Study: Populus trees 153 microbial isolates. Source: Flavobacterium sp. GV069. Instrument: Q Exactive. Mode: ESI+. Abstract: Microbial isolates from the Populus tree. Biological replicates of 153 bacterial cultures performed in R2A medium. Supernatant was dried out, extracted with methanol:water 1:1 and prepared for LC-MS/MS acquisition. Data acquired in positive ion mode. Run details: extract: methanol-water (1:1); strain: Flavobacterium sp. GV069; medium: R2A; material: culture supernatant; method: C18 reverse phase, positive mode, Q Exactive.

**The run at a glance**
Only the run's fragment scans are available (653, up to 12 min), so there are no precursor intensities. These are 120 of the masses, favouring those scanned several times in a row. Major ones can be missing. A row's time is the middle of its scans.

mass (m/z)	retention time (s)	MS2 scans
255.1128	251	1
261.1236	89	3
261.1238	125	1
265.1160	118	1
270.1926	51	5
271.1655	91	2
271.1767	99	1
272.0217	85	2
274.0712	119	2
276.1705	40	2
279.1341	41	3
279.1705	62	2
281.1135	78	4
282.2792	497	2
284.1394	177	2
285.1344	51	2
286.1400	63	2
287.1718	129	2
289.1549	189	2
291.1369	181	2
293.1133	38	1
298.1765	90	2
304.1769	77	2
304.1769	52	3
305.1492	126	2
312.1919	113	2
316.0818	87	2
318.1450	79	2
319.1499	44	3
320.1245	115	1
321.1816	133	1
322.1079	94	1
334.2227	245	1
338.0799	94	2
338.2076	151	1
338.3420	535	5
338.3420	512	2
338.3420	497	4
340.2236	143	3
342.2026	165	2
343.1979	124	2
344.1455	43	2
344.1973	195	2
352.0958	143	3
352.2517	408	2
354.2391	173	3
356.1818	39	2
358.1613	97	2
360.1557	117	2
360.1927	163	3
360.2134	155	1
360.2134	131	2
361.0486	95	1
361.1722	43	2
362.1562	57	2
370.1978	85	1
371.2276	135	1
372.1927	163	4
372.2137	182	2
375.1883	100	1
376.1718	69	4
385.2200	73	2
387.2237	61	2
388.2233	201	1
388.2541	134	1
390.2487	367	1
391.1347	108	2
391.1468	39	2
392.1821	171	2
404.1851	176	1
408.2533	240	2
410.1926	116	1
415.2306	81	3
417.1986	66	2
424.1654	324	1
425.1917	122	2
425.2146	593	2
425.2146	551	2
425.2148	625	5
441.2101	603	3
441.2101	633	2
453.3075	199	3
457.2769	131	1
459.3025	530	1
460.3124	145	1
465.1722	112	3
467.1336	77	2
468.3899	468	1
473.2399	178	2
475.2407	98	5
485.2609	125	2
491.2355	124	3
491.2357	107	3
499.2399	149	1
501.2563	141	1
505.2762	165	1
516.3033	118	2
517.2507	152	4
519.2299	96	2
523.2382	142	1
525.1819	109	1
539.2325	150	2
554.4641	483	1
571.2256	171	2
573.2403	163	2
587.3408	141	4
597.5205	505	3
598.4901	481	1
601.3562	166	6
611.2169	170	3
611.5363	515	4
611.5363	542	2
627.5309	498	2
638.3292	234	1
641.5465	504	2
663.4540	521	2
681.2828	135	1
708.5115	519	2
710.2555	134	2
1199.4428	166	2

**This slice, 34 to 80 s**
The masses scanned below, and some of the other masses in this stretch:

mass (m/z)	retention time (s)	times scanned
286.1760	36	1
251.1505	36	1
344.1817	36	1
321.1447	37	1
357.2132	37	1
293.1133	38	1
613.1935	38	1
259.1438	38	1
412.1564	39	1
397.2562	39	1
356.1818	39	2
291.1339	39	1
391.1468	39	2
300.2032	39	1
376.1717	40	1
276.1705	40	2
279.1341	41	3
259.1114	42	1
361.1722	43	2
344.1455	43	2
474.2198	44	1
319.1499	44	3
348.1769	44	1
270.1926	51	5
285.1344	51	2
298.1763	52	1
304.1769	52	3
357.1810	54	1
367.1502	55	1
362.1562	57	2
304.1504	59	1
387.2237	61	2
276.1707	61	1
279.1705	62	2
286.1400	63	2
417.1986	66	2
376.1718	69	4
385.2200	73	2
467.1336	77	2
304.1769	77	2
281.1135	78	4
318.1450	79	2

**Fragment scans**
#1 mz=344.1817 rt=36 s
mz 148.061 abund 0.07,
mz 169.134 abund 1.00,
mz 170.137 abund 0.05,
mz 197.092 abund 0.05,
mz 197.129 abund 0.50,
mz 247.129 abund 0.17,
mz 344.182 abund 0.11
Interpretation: [M+H]+ of C15H25N3O6; a weak lead is Pro-Val-Glu, CC(C)C(NC(=O)C1CCCN1)C(=O)NC(CCC(=O)O)C(=O)O or something close to it. Estimated probability 0.51.
Peak formulas, by exact mass: 148.061 C5H10NO4+ | 169.134 C9H17N2O+ | 197.092 C9H13N2O3+ | 197.129 C10H17N2O2+ | 247.129 C10H19N2O5+ (loss of C5H7NO) | 344.182 C15H26N3O6+ (precursor)

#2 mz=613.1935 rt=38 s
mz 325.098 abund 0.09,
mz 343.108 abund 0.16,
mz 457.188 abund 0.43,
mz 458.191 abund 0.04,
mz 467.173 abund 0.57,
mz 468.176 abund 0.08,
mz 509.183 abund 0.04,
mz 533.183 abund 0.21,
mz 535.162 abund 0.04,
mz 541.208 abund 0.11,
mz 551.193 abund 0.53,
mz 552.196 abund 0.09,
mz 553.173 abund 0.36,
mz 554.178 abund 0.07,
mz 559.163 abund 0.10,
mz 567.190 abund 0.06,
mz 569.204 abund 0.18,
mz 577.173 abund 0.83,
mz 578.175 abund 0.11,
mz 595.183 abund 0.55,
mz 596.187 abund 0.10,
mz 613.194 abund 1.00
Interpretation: Formula candidates: C29H33ClF3N2O7+ 0.50. Mass differences fit H2O to 595.183, 2 H2O to 577.173, CO2 to 569.204, C2H4O2 to 553.173.

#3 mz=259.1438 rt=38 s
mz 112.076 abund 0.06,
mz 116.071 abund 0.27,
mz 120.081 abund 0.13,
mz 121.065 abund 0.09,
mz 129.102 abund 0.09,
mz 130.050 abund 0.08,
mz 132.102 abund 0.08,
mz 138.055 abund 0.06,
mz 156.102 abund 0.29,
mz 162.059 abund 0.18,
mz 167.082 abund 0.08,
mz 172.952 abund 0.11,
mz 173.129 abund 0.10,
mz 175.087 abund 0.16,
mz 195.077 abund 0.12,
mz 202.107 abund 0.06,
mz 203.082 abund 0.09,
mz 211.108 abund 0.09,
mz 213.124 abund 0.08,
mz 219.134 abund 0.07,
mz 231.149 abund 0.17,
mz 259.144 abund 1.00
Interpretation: Tentative composition C15H19N2O2+. This ion alone may not settle the call. Estimated probability 0.69.
Peak formulas, by exact mass: 112.076 C6H10NO+ | 116.071 C5H10NO2+ | 120.081 C8H10N+ | 121.065 C8H9O+ | 129.102 C6H13N2O+ | 132.102 C6H14NO2+ | 138.055 C7H8NO2+ | 156.102 C8H14NO2+ | 167.082 C8H11N2O2+ (loss of C7H8) | 175.087 C10H11N2O+ (loss of C5H8O) | 203.082 C11H11N2O2+ (loss of C4H8) | 231.149 C14H19N2O+ (loss of CO) | 259.144 C15H19N2O2+ (precursor)

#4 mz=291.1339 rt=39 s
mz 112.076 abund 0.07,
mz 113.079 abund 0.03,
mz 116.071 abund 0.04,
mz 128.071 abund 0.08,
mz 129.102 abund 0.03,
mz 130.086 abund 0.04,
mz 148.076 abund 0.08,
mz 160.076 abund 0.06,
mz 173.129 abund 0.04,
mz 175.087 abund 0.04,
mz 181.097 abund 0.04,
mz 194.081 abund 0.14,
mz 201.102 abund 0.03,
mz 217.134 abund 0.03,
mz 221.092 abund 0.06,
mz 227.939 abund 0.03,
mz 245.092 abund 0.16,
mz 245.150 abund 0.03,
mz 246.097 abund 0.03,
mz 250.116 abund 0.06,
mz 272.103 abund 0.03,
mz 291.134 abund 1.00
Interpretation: Ion C15H19N2O4+, likely [M+H]+ of C15H18N2O4; structure open. This scan alone may not settle the call. Estimated probability 0.85.
Peak formulas, by exact mass: 112.076 C6H10NO+ | 116.071 C5H10NO2+ | 128.071 C6H10NO2+ | 129.102 C6H13N2O+ | 130.086 C6H12NO2+ | 148.076 C9H10NO+ | 160.076 C10H10NO+ | 175.087 C10H11N2O+ | 181.097 C9H13N2O2+ | 194.081 C10H12NO3+ (loss of C5H7NO) | 201.102 C12H13N2O+ (loss of C3H6O3) | 217.134 C13H17N2O+ (loss of C2H2O3) | 221.092 C11H13N2O3+ (loss of C4H6O) | 245.092 C13H13N2O3+ (loss of C2H6O) | 291.134 C15H19N2O4+ (precursor)
Chance of each structure for C15H18N2O4 [M+H]+: 0.23 2-(butanoylamino)-3-(5-hydroxy-1H-indol-3-yl)propanoic acid, CCCC(=O)NC(Cc1c[nH]c2ccc(O)cc12)C(=O)O | 0.77 something else

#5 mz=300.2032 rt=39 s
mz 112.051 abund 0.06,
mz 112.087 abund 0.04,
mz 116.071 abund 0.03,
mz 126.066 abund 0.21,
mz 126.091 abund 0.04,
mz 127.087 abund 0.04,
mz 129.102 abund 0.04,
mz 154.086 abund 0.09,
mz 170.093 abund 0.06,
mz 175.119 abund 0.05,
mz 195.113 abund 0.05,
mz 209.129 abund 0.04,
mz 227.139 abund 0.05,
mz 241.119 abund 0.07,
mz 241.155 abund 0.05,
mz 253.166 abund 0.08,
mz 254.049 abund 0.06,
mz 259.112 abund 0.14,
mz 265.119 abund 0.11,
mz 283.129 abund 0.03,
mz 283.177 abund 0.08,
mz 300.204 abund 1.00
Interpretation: Tentative composition C13H26N5O3+. This ion alone may not settle the call. Estimated probability 0.53.
Peak formulas, by exact mass: 112.051 C4H6N3O+ | 112.087 C5H10N3+ | 116.071 C5H10NO2+ | 126.066 C5H8N3O+ | 126.091 C7H12NO+ | 127.087 C6H11N2O+ | 129.102 C6H13N2O+ | 154.086 C8H12NO2+ | 170.093 C7H12N3O2+ | 175.119 C6H15N4O2+ | 195.113 C10H15N2O2+ | 209.129 C11H17N2O2+ (loss of C2H9N3O) | 227.139 C11H19N2O3+ (loss of C2H7N3) | 241.155 C12H21N2O3+ (loss of CH5N3) | 253.166 C12H21N4O2+ (loss of CH5NO) | 283.177 C13H23N4O3+ (loss of NH3) | 300.204 C13H26N5O3+ (precursor)

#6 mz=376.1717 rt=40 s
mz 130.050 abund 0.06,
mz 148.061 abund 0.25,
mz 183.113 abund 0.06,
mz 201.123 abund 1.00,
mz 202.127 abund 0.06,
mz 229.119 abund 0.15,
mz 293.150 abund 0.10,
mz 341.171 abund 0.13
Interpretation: Ion C15H26N3O8+, likely [M+H]+ of C15H25N3O8; structure open. Estimated probability 0.93.
Peak formulas, by exact mass: 130.050 C5H8NO3+ | 148.061 C5H10NO4+ | 183.113 C9H15N2O2+ | 201.123 C9H17N2O3+ | 229.119 C10H17N2O4+
Chance of each structure for C15H25N3O8 [M+H]+: 0.11 Asp-Ile-Glu, CCC(C)C(NC(=O)C(N)CC(=O)O)C(=O)NC(CCC(=O)O)C(=O)O | 0.09 Asp-Leu-Glu, CC(C)CC(NC(=O)C(N)CC(=O)O)C(=O)NC(CCC(=O)O)C(=O)O | 0.04 CC(C)CC(NC(=O)CC(N)C(=O)O)C(=O)NC(CCC(=O)O)C(=O)O (in silico) | 0.76 something else

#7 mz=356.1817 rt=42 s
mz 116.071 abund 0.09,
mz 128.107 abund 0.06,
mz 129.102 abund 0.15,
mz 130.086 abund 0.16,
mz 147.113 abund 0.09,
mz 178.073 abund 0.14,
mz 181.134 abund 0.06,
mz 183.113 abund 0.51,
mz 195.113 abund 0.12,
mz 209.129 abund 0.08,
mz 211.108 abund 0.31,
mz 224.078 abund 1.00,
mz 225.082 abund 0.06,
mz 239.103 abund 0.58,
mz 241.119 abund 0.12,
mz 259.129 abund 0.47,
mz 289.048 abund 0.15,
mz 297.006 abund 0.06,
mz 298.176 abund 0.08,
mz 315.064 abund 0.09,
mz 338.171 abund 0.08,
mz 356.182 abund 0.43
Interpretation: Ion C16H26N3O6+, likely [M+H]+ of C16H25N3O6; structure open. Estimated probability 0.98.
Peak formulas, by exact mass: 116.071 C5H10NO2+ | 128.107 C7H14NO+ | 129.102 C6H13N2O+ | 130.086 C6H12NO2+ | 147.113 C6H15N2O2+ | 181.134 C10H17N2O+ | 183.113 C9H15N2O2+ | 195.113 C10H15N2O2+ | 209.129 C11H17N2O2+ | 211.108 C10H15N2O3+ | 239.103 C11H15N2O4+ | 241.119 C11H17N2O4+ | 259.129 C11H19N2O5+ (loss of C5H7NO) | 298.176 C14H24N3O4+ (loss of C2H2O2) | 338.171 C16H24N3O5+ (loss of H2O) | 356.182 C16H26N3O6+ (precursor)

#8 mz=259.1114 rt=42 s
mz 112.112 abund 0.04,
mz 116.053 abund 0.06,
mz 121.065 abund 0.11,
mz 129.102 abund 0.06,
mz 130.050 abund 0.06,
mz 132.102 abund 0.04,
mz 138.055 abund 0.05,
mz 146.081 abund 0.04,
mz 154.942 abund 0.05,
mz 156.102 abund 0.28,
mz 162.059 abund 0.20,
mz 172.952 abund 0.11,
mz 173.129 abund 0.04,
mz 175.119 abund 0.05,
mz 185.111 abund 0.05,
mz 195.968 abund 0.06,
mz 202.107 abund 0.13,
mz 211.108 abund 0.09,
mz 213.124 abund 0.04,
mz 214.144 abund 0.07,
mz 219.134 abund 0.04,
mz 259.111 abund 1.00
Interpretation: Tentative composition C11H19N2O3S+. This spectrum alone may not be enough to confirm it. Estimated probability 0.61.
Peak formulas, by exact mass: 112.112 C7H14N+ | 116.053 C5H10NS+ | 121.065 C8H9O+ | 129.102 C6H13N2O+ | 130.050 C5H8NO3+ | 132.102 C6H14NO2+ | 138.055 C7H8NO2+ | 146.081 C6H12NO3+ | 156.102 C8H14NO2+ | 162.059 C6H12NO2S+ (loss of C5H7NO) | 173.129 C8H17N2O2+ (loss of C3H2OS) | 185.111 C9H17N2S+ (loss of C2H2O3) | 211.108 C10H15N2O3+ (loss of CH4S) | 213.124 C10H17N2O3+ (loss of CH2S) | 259.111 C11H19N2O3S+ (precursor)
Chance of each structure for C11H18N2O3S [M+H]+: 0.33 COC(=O)CCCCC1SCC2NC(=O)NC21 | 0.67 something else

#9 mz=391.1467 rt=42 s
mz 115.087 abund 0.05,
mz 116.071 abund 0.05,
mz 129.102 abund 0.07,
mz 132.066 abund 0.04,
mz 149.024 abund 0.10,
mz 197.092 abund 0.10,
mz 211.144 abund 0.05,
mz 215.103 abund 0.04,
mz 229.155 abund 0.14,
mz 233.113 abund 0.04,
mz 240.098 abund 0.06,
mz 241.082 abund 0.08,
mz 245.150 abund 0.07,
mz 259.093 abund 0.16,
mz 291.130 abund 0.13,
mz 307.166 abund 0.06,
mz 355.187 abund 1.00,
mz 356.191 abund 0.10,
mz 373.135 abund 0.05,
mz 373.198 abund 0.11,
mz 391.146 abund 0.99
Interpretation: Small ions: 129.102 C6H13N2O+, 115.087 C5H11N2O+.

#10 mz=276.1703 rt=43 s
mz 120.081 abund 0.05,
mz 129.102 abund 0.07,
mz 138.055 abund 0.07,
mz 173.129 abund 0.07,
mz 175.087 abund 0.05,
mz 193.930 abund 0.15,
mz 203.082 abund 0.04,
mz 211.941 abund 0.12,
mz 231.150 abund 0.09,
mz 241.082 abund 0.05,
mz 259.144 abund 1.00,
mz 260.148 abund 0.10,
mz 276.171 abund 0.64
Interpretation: Tentative composition C15H22N3O2+. Estimated probability 0.61.
Peak formulas, by exact mass: 120.081 C8H10N+ | 129.102 C6H13N2O+ | 138.055 C7H8NO2+ | 173.129 C8H17N2O2+ | 175.087 C10H11N2O+ | 203.082 C11H11N2O2+ (loss of C4H11N) | 231.150 C14H19N2O+ (loss of CH3NO) | 259.144 C15H19N2O2+ (loss of NH3) | 276.171 C15H22N3O2+ (precursor)
Chance of each structure for C15H21N3O2 [M+H]+: 0.28 3-(4-aminobutyl)-6-benzylpiperazine-2,5-dione, NCCCCC1NC(=O)C(Cc2ccccc2)NC1=O | 0.72 something else

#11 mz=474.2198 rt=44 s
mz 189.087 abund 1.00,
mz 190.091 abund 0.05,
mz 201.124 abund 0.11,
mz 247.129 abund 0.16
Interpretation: No annotation.

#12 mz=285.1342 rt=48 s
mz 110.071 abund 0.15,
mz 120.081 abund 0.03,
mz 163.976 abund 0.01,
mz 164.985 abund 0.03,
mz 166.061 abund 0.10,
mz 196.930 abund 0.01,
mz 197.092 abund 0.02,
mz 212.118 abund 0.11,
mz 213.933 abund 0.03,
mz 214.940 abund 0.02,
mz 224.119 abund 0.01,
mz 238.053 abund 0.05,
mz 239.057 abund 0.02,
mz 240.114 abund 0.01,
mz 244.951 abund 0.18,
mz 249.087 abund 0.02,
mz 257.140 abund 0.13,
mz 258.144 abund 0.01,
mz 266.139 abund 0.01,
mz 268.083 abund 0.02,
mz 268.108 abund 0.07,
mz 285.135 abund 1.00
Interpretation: The ion is C15H17N4O2+. Estimated probability 0.99. Class: Carboxylic acids and derivatives.
Peak formulas, by exact mass: 110.071 C5H8N3+ | 120.081 C8H10N+ | 166.061 C7H8N3O2+ | 212.118 C13H14N3+ (loss of C2H3NO2) | 224.119 C14H14N3+ (loss of CH3NO2) | 240.114 C14H14N3O+ (loss of CH3NO) | 257.140 C14H17N4O+ (loss of CO) | 268.108 C15H14N3O2+ (loss of NH3) | 285.135 C15H17N4O2+ (precursor)

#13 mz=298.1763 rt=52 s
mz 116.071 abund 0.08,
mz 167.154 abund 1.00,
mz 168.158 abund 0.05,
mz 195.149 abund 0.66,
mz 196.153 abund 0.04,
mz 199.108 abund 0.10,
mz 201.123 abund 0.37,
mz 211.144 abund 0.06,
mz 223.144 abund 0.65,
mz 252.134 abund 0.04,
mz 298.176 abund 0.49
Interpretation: Tentative composition C14H24N3O4+. Estimated probability 0.52.
Peak formulas, by exact mass: 116.071 C5H10NO2+ | 167.154 C10H19N2+ | 195.149 C11H19N2O+ | 199.108 C9H15N2O3+ (loss of C5H9NO) | 201.123 C9H17N2O3+ (loss of C5H7NO) | 211.144 C11H19N2O2+ (loss of C3H5NO2) | 223.144 C12H19N2O2+ (loss of C2H5NO2) | 252.134 C12H18N3O3+ (loss of C2H6O) | 298.176 C14H24N3O4+ (precursor)

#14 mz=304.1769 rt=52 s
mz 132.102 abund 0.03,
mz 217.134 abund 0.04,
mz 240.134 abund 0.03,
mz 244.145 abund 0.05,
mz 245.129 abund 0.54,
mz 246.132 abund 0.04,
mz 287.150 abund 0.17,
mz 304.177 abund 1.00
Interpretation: [M+H]+ of C15H21N5O2; a weak lead is N=C(N)NCCCC1NC(=O)C(Cc2ccccc2)NC1=O or something close to it. Estimated probability 0.64. Class: Carboxylic acids and derivatives.
Peak formulas, by exact mass: 132.102 C6H14NO2+ | 217.134 C13H17N2O+ (loss of C2H5N3O) | 244.145 C14H18N3O+ (loss of CH4N2O) | 245.129 C14H17N2O2+ (loss of CH5N3) | 287.150 C15H19N4O2+ (loss of NH3) | 304.177 C15H22N5O2+ (precursor)

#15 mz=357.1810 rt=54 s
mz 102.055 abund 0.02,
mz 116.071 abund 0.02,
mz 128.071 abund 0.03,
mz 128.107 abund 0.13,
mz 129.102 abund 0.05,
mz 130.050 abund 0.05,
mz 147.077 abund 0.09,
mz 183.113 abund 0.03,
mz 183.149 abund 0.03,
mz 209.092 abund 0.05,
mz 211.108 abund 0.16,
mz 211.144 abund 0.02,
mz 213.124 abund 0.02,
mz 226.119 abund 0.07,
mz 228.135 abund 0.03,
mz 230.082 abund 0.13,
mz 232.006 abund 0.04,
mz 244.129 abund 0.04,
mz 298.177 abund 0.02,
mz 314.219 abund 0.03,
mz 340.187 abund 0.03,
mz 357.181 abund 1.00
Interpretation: Tentative composition C20H25N2O4+. Estimated probability 0.60.
Peak formulas, by exact mass: 102.055 C4H8NO2+ | 116.071 C5H10NO2+ | 128.071 C6H10NO2+ | 128.107 C7H14NO+ | 129.102 C6H13N2O+ | 130.050 C5H8NO3+ | 147.077 C5H11N2O3+ | 183.113 C9H15N2O2+ | 183.149 C10H19N2O+ | 209.092 C10H13N2O3+ | 211.108 C10H15N2O3+ | 211.144 C11H19N2O2+ | 213.124 C10H17N2O3+ | 230.082 C13H12NO3+ | 357.181 C20H25N2O4+ (precursor)

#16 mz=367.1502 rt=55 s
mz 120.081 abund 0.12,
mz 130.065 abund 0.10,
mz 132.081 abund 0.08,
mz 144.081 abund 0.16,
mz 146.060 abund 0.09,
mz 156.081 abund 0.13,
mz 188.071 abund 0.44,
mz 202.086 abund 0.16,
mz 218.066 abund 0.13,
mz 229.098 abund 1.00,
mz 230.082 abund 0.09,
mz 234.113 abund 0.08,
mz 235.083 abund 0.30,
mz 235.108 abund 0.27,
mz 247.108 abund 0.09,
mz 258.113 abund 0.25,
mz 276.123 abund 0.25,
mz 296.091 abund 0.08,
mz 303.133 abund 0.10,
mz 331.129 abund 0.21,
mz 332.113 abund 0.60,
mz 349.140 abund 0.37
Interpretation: Likely 1-beta-D-Glucopyranosyl-L-tryptophan, NC(Cc1cn(C2OC(CO)C(O)C(O)C2O)c2ccccc12)C(=O)O or a close isomer (C17H22N2O7, [M+H]+). Estimated probability 0.82.
Peak formulas, by exact mass: 120.081 C8H10N+ | 130.065 C9H8N+ | 132.081 C9H10N+ | 144.081 C10H10N+ | 146.060 C9H8NO+ | 156.081 C11H10N+ | 188.071 C11H10NO2+ | 202.086 C12H12NO2+ | 218.066 C8H12NO6+ | 229.098 C13H13N2O2+ | 230.082 C13H12NO3+ | 234.113 C13H16NO3+ | 235.108 C12H15N2O3+ | 247.108 C13H15N2O3+ | 258.113 C15H16NO3+ | 276.123 C15H18NO4+ (loss of C2H5NO3) | 296.091 C17H14NO4+ | 303.133 C16H19N2O4+ (loss of CH2O2 + H2O) | 331.129 C17H19N2O5+ (loss of 2 H2O) | 332.113 C17H18NO6+ (loss of H2O + NH3) | 349.140 C17H21N2O6+ (loss of H2O)

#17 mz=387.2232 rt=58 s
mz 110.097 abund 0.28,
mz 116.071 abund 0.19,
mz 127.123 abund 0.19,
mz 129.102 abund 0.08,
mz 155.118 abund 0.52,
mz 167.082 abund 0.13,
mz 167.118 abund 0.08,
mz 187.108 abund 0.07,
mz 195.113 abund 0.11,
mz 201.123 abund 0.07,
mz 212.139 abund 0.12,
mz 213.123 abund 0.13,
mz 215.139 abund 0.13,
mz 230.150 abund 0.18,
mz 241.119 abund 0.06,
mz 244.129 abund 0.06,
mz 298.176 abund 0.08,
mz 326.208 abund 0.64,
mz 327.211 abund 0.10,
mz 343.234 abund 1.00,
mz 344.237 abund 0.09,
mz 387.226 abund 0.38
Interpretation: Ion C17H31N4O6+, likely [M+H]+ of C17H30N4O6; structure open. This scan alone may not settle the call. Estimated probability 0.82.
Peak formulas, by exact mass: 110.097 C7H12N+ | 116.071 C5H10NO2+ | 127.123 C7H15N2+ | 129.102 C6H13N2O+ | 155.118 C8H15N2O+ | 167.082 C8H11N2O2+ | 167.118 C9H15N2O+ | 187.108 C8H15N2O3+ | 195.113 C10H15N2O2+ | 201.123 C9H17N2O3+ | 212.139 C10H18N3O2+ | 213.123 C10H17N2O3+ | 215.139 C10H19N2O3+ | 230.150 C10H20N3O3+ | 241.119 C11H17N2O4+ | 244.129 C10H18N3O4+ | 298.176 C14H24N3O4+ (loss of C3H7NO2) | 326.208 C16H28N3O4+ (loss of CH3NO2) | 343.234 C16H31N4O4+ (loss of CO2) | 387.226 C17H31N4O6+ (precursor)

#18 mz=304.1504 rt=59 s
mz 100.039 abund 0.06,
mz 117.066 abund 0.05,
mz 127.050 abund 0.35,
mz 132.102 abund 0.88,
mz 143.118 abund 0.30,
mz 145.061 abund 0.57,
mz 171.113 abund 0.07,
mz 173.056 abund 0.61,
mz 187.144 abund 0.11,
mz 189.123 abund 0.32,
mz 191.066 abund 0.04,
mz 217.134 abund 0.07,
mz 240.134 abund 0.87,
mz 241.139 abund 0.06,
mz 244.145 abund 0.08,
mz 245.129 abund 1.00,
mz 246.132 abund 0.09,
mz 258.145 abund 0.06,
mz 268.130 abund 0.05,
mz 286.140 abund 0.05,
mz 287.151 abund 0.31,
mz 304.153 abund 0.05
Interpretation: Ion C12H22N3O6+, likely [M+H]+ of C12H21N3O6; structure open. Estimated probability 1.00.
Peak formulas, by exact mass: 100.039 C4H6NO2+ | 117.066 C4H9N2O2+ | 127.050 C5H7N2O2+ | 132.102 C6H14NO2+ | 143.118 C7H15N2O+ | 145.061 C5H9N2O3+ | 171.113 C8H15N2O2+ | 173.056 C6H9N2O4+ | 187.144 C9H19N2O2+ | 189.123 C8H17N2O3+ | 191.066 C6H11N2O5+ | 240.134 C11H18N3O3+ (loss of CH2O2 + H2O) | 258.145 C11H20N3O4+ (loss of CH2O2) | 268.130 C12H18N3O4+ (loss of 2 H2O) | 286.140 C12H20N3O5+ (loss of H2O) | 304.153 C12H22N3O6+ (precursor)

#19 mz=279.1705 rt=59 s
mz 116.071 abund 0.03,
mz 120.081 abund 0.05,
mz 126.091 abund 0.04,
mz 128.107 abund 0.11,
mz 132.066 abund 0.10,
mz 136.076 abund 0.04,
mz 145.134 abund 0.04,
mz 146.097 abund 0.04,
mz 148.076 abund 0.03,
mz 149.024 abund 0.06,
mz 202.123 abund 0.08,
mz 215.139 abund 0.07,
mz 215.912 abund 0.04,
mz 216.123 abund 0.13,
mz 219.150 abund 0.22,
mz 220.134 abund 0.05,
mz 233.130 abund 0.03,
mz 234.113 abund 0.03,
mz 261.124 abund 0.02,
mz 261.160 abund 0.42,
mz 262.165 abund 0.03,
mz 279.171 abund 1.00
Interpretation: Ion C15H23N2O3+, likely [M+H]+ of C15H22N2O3; structure open. Estimated probability 0.77.
Peak formulas, by exact mass: 116.071 C5H10NO2+ | 120.081 C8H10N+ | 126.091 C7H12NO+ | 128.107 C7H14NO+ | 132.066 C5H10NO3+ | 136.076 C8H10NO+ | 145.134 C7H17N2O+ | 146.097 C10H12N+ | 148.076 C9H10NO+ | 149.024 C8H5O3+ | 202.123 C13H16NO+ (loss of C2H7NO2) | 215.139 C10H19N2O3+ (loss of C5H4) | 219.150 C13H19N2O+ (loss of C2H4O2) | 220.134 C13H18NO2+ (loss of C2H5NO) | 234.113 C13H16NO3+ (loss of C2H7N) | 261.160 C15H21N2O2+ (loss of H2O) | 279.171 C15H23N2O3+ (precursor)

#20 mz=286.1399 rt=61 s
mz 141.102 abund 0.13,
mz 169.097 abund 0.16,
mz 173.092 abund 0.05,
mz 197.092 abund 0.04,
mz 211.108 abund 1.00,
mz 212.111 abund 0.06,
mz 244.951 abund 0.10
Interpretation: Ion C12H20N3O5+, likely [M+H]+ of C12H19N3O5; structure open. Estimated probability 0.76.
Peak formulas, by exact mass: 141.102 C7H13N2O+ | 169.097 C8H13N2O2+ | 173.092 C7H13N2O3+ | 197.092 C9H13N2O3+ (loss of C3H7NO2) | 211.108 C10H15N2O3+ (loss of C2H5NO2)

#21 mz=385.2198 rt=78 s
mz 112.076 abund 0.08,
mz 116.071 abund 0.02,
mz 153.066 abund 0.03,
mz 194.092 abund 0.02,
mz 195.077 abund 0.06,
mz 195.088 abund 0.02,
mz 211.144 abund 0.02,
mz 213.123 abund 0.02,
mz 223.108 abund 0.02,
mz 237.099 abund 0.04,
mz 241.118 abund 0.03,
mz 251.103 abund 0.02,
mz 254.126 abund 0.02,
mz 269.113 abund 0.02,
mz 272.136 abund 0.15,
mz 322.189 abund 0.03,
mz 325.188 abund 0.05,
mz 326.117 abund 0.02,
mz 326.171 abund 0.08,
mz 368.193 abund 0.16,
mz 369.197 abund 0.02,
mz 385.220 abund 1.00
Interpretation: Formula candidates: C16H29N6O5+ 0.82. Top candidate: [M+H]+ of C16H28N6O5. If C16H29N6O5+: assigned ions: 368.193 C16H26N5O5+, 326.171 C15H24N3O5+, 325.188 C15H25N4O4+, 272.136 C10H18N5O4+, 269.113 C12H17N2O5+, 254.126 C10H16N5O3+, 251.103 C12H15N2O4+, 241.118 C11H17N2O4+, 237.099 C10H13N4O3+, 223.108 C11H15N2O3+, 213.123 C10H17N2O3+, 211.144 C11H19N2O2+, 195.088 C8H11N4O2+, 195.077 C9H11N2O3+, 194.092 C9H12N3O2+, 153.066 C7H9N2O2+, 116.071 C5H10NO2+, 112.076 C6H10NO+. Mass differences fit NH3 to 368.193.

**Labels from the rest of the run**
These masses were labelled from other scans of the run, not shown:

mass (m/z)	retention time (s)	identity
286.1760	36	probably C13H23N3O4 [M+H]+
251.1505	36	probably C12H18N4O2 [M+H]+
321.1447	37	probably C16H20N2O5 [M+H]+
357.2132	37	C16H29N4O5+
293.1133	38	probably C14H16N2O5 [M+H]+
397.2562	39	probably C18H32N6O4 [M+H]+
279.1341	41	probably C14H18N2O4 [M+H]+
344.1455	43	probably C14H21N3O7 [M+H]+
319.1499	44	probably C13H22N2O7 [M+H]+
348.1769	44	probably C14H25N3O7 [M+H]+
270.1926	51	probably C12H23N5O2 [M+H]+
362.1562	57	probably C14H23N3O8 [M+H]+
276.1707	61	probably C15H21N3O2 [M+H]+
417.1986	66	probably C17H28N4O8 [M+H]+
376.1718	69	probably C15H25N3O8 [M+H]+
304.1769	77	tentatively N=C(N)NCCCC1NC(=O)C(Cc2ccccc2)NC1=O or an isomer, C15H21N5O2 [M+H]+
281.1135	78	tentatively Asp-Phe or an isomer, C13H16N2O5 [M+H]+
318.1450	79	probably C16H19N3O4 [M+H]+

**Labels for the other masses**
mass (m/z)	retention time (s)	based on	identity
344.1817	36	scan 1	tentatively Pro-Val-Glu or an isomer, C15H25N3O6 [M+H]+
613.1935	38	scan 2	no label
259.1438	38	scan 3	tentatively C15H19N2O2+
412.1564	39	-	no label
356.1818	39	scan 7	probably C16H25N3O6 [M+H]+
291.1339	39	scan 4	probably C15H18N2O4 [M+H]+
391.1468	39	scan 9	no label
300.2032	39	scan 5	tentatively C13H26N5O3+
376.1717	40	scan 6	probably C15H25N3O8 [M+H]+
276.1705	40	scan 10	tentatively C15H22N3O2+
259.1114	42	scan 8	tentatively C11H19N2O3S+
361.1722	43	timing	probably [M+NH4]+ of the molecule that gives 344.1455 (C14H21N3O7)
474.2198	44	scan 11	no label
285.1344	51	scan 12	C15H17N4O2+
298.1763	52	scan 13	tentatively C14H24N3O4+
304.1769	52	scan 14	tentatively N=C(N)NCCCC1NC(=O)C(Cc2ccccc2)NC1=O or an isomer, C15H21N5O2 [M+H]+
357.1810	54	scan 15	tentatively C20H25N2O4+
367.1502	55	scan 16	likely 1-beta-D-Glucopyranosyl-L-tryptophan or an isomer, C17H22N2O7 [M+H]+
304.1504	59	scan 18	probably C12H21N3O6 [M+H]+
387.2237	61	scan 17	probably C17H30N4O6 [M+H]+
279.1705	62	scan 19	probably C15H22N2O3 [M+H]+
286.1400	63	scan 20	probably C12H19N3O5 [M+H]+
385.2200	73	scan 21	no label
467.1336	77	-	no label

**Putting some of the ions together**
- At 43 s, 2 masses probably come from one molecule, C14H21N3O7: 344.1455 [M+H]+ and 361.1722 [M+NH4]+.